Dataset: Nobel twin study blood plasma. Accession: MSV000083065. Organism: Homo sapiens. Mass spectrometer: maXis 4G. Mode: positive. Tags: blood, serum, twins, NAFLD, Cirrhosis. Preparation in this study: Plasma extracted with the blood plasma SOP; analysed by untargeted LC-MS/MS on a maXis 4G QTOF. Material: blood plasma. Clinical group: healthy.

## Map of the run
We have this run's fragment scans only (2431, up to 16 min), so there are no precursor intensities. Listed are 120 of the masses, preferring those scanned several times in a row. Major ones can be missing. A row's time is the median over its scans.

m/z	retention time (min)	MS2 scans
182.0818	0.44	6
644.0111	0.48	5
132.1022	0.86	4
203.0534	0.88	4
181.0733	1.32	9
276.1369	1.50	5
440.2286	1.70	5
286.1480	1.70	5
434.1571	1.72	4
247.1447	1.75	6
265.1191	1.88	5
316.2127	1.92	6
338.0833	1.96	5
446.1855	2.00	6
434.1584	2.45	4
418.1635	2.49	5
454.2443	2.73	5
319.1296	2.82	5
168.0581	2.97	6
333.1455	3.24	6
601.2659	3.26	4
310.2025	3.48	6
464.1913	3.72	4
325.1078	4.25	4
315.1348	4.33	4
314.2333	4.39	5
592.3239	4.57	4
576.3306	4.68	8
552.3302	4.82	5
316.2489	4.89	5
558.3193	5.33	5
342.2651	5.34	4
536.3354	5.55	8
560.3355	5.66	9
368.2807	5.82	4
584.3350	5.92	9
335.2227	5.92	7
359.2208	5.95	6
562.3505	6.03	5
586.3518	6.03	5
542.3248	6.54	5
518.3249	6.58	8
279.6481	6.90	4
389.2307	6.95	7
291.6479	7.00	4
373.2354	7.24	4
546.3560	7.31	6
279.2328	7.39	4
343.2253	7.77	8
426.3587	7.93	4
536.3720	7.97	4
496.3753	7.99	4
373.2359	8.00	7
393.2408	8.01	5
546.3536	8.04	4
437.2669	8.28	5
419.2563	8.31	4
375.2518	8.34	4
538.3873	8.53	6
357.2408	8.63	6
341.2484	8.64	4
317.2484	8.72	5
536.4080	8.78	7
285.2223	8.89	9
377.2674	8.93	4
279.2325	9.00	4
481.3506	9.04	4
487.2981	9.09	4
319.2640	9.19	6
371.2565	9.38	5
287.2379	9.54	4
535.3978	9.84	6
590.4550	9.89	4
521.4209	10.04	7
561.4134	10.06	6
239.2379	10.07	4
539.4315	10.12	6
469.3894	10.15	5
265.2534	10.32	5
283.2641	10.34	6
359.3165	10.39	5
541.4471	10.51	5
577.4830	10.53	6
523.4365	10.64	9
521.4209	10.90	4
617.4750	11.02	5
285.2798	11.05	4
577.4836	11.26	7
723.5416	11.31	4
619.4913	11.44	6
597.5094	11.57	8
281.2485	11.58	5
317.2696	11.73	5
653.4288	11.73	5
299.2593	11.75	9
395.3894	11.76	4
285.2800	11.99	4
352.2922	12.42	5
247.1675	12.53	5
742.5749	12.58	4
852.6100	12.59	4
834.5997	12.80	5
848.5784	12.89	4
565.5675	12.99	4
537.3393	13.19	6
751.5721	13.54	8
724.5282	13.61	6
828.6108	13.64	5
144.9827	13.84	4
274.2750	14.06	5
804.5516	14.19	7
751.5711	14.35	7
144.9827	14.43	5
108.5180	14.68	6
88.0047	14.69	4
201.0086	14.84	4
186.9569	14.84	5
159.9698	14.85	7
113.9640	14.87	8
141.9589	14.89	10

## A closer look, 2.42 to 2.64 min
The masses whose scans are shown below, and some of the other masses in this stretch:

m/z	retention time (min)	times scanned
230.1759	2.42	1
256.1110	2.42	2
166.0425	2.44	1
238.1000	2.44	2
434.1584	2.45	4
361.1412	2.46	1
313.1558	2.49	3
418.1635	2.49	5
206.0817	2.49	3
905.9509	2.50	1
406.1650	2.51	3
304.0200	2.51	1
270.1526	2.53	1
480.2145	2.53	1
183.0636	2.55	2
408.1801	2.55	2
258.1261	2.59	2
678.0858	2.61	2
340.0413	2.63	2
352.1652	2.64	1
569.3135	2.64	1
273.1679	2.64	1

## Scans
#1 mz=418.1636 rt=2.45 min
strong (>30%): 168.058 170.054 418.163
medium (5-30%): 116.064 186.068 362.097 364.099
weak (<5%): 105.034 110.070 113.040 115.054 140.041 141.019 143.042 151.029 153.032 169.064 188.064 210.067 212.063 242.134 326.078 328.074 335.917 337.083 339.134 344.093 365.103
[M+H]+ of C19H28ClNO7; a weak lead is CC(NC(C)(C)C)C(OC1OC(C(=O)O)C(O)C(O)C1O)c1cccc(Cl)c1 or something close to it.
Annotated peaks:
- m/z 115.054 C9H7+
- m/z 168.058 C9H11ClN+
- m/z 186.068 C9H13ClNO+
- m/z 418.163 C19H29ClNO7+ (precursor)

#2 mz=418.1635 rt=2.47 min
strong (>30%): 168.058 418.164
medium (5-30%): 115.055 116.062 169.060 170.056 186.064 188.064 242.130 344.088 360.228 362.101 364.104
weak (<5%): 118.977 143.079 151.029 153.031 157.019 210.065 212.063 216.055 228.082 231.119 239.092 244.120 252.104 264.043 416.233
[M+H]+ of C19H28ClNO7; a weak lead is CC(NC(C)(C)C)C(OC1OC(C(=O)O)C(O)C(O)C1O)c1cccc(Cl)c1 or something close to it.
Annotated peaks:
- m/z 115.055 C9H7+
- m/z 168.058 C9H11ClN+
- m/z 228.082 C17H10N+
- m/z 362.101 C15H21ClNO7+ loss of C4H8
- m/z 418.164 C19H29ClNO7+ (precursor)

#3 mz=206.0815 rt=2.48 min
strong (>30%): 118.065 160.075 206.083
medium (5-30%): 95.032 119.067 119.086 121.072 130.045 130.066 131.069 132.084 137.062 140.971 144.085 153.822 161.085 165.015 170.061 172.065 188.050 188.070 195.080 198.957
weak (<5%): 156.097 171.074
C11H12NO3+; most likely C11H11NO3 as [M+H]+. No structure assigned.

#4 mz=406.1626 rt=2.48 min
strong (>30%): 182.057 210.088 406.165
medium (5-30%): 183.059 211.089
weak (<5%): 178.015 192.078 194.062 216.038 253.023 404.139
Tentative composition C19H25ClN5O3+.
Annotated peaks:
- m/z 182.057 C7H8N3O3+
- m/z 194.062 C13H8NO+
- m/z 210.088 C9H12N3O3+
- m/z 406.165 C19H25ClN5O3+ (precursor)

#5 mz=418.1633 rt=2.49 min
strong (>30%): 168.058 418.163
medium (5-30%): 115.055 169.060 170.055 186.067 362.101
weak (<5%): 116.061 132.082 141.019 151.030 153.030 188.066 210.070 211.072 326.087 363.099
[M+H]+ of C19H28ClNO7; a weak lead is CC(NC(C)(C)C)C(OC1OC(C(=O)O)C(O)C(O)C1O)c1cccc(Cl)c1 or something close to it. Likely class: Organooxygen compounds.
Annotated peaks:
- m/z 115.055 C9H7+
- m/z 168.058 C9H11ClN+
- m/z 186.067 C12H10O2+•
- m/z 210.070 C11H13ClNO+
- m/z 362.101 C15H21ClNO7+ loss of C4H8
- m/z 418.163 C19H29ClNO7+ (precursor)

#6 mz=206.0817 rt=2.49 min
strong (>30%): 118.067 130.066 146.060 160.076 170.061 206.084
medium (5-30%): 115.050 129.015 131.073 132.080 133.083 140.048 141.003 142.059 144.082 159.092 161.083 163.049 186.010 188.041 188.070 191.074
Losses from the precursor: H2O to 188.070, 2 H2O to 170.061, CH2O2 to 160.076, C2H4O2 to 146.060. Low-mass fragments fit 144.082 C10H10N+, 132.080 C9H10N+, 130.066 C9H8N+. Often a marker: 130.066 (indole methylene); isomers are possible.

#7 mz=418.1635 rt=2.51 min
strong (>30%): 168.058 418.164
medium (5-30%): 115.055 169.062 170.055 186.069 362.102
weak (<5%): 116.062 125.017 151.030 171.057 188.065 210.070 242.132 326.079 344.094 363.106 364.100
[M+H]+ of C19H28ClNO7; a weak lead is CC(NC(C)(C)C)C(OC1OC(C(=O)O)C(O)C(O)C1O)c1cccc(Cl)c1 or something close to it.
Annotated peaks:
- m/z 115.055 C9H7+
- m/z 168.058 C9H11ClN+
- m/z 186.069 C9H13ClNO+
- m/z 210.070 C11H13ClNO+
- m/z 242.132 C13H21ClNO+
- m/z 362.102 C15H21ClNO7+ loss of C4H8
- m/z 418.164 C19H29ClNO7+ (precursor)

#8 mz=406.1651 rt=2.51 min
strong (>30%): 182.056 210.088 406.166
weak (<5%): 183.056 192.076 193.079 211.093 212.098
Tentative composition C19H25ClN5O3+.
Annotated peaks:
- m/z 182.056 C7H8N3O3+
- m/z 183.056 C11H7N2O+
- m/z 210.088 C9H12N3O3+
- m/z 406.166 C19H25ClN5O3+ (precursor)

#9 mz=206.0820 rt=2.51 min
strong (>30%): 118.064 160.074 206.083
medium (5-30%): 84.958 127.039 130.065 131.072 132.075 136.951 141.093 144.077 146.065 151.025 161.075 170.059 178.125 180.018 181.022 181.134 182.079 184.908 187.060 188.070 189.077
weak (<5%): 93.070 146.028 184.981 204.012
[M+H]+ of C11H11NO3; best candidate, uncertain: Indolelactic acid, O=C(O)C(O)Cc1c[nH]c2ccccc12.

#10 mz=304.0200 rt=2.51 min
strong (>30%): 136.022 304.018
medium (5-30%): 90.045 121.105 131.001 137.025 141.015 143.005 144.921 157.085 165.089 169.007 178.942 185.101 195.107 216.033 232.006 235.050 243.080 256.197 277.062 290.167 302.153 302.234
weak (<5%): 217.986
Tentative composition C15H11ClNO2S+. This scan alone may not settle the call.

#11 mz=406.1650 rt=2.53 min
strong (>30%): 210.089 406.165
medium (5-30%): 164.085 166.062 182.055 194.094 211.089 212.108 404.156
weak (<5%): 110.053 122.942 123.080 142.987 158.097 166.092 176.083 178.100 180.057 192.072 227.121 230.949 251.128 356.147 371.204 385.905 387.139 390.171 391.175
Tentative composition C19H25ClN5O3+.
Annotated peaks:
- m/z 123.080 C8H11O+
- m/z 158.097 C11H12N+
- m/z 166.062 C7H8N3O2+
- m/z 176.083 C9H10N3O+
- m/z 178.100 C8H17ClNO+
- m/z 194.094 C9H12N3O2+
- m/z 212.108 C14H14NO+
- m/z 227.121 C13H20ClO+
- m/z 251.128 C9H20ClN4O2+
- m/z 406.165 C19H25ClN5O3+ (precursor)
Candidates for C19H24ClN5O3 [M+H]+, with the chance of each:
- O=c1n(CCCN2CCN(c3cccc(Cl)c3)CC2)nc2n1C=CC(O)C2O: 0.34
- none of these: 0.66

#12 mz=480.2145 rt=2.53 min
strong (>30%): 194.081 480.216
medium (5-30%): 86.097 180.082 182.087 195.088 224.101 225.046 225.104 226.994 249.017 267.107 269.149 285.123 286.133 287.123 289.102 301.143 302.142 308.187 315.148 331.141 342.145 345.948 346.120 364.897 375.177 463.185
Low-mass fragments fit 86.097 C5H12N+. Often a marker: 86.097 (leucine or isoleucine immonium); isomers are possible.

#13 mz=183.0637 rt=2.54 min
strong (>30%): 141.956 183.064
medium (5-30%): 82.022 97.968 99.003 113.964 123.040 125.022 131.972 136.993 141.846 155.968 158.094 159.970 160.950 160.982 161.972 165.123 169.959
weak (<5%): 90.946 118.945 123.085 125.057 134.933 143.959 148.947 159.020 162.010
Reads as inorganic or metal-containing ion. This scan alone may not settle the call.

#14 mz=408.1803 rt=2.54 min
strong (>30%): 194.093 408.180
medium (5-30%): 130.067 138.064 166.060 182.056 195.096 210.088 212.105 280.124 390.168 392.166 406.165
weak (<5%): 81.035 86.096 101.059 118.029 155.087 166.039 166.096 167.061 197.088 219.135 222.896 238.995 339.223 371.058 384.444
Formula C17H22FN7O4 ([M+H]+), rings plus double bonds: 10. No structure assigned.
Annotated peaks:
- m/z 81.035 C2H6FO2+
- m/z 86.096 C5H12N+
- m/z 101.059 C5H9O2+
- m/z 130.067 C6H9FNO+
- m/z 182.056 C7H8N3O3+
- m/z 280.124 C14H17FN2O3+•
- m/z 390.168 C17H21FN7O3+ loss of H2O
- m/z 408.180 C17H23FN7O4+ (precursor)

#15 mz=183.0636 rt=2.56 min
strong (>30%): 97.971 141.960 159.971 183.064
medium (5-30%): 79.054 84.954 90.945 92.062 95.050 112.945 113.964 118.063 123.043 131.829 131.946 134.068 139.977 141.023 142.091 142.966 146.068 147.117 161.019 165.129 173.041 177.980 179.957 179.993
Reads as inorganic or metal-containing ion. This scan alone may not settle the call.

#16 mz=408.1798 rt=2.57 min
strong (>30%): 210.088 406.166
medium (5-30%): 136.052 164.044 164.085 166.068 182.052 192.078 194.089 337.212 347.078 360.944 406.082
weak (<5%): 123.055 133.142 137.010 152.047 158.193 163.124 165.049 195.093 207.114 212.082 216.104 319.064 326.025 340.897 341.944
Ion C17H23FN7O4+; neutral C17H22FN7O4, RDBE 10; structure open.
Annotated peaks:
- m/z 123.055 C6H7N2O+
- m/z 136.052 C3H7FN3O2+
- m/z 166.068 C9H9FNO+

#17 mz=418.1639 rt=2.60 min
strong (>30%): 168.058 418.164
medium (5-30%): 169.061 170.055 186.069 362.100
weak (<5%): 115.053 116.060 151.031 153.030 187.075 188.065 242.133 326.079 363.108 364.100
[M+H]+ of C19H28ClNO7; a weak lead is CC(NC(C)(C)C)C(OC1OC(C(=O)O)C(O)C(O)C1O)c1cccc(Cl)c1 or something close to it.
Annotated peaks:
- m/z 151.031 C9H8Cl+
- m/z 168.058 C9H11ClN+
- m/z 186.069 C9H13ClNO+
- m/z 362.100 C15H21ClNO7+ loss of C4H8
- m/z 418.164 C19H29ClNO7+ (precursor)

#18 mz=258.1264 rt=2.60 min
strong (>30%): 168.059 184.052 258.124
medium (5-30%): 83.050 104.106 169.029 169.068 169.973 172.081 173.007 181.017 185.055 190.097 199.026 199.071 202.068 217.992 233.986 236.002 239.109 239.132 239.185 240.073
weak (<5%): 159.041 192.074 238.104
Low-mass fragments fit 104.106 C5H14NO+, 83.050 C5H7O+.

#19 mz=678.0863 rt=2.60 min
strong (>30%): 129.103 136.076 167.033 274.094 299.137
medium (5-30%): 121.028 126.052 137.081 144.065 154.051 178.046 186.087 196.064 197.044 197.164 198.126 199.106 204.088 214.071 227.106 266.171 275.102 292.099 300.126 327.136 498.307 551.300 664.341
Low-mass fragments fit 154.051 C7H8NO3+, 144.065 C6H10NO3+, 129.103 C6H13N2O+.

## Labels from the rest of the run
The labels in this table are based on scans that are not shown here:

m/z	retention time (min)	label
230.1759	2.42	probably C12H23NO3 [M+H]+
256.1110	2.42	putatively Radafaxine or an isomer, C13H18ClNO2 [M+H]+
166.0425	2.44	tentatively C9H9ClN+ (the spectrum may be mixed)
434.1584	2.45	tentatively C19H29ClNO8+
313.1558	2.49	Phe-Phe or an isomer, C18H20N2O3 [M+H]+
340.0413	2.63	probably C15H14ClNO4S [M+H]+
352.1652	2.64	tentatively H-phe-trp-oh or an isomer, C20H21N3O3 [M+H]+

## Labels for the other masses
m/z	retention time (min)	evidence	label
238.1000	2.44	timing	probably [M+H-H2O]+ of the molecule that gives 256.1110 (putatively Radafaxine or an isomer)
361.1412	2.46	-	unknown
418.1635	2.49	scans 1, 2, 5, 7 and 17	tentatively CC(NC(C)(C)C)C(OC1OC(C(=O)O)C(O)C(O)C1O)c1cccc(Cl)c1 or an isomer, C19H28ClNO7 [M+H]+
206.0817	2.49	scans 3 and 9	tentatively Indolelactic acid, C11H11NO3 [M+H]+
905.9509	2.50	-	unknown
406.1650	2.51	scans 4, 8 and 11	tentatively C19H25ClN5O3+
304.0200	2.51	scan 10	tentatively C15H11ClNO2S+
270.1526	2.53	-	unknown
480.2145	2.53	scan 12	unknown
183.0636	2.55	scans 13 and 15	probably an inorganic or metal-containing ion
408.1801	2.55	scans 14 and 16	probably C17H22FN7O4 [M+H]+
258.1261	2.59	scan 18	unknown
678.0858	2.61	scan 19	unknown
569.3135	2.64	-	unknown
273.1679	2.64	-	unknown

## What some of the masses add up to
- At 2.42 min, 2 masses probably come from one molecule, putatively Radafaxine or an isomer (C13H18ClNO2): 256.1110 [M+H]+ and 238.1000 [M+H-H2O]+.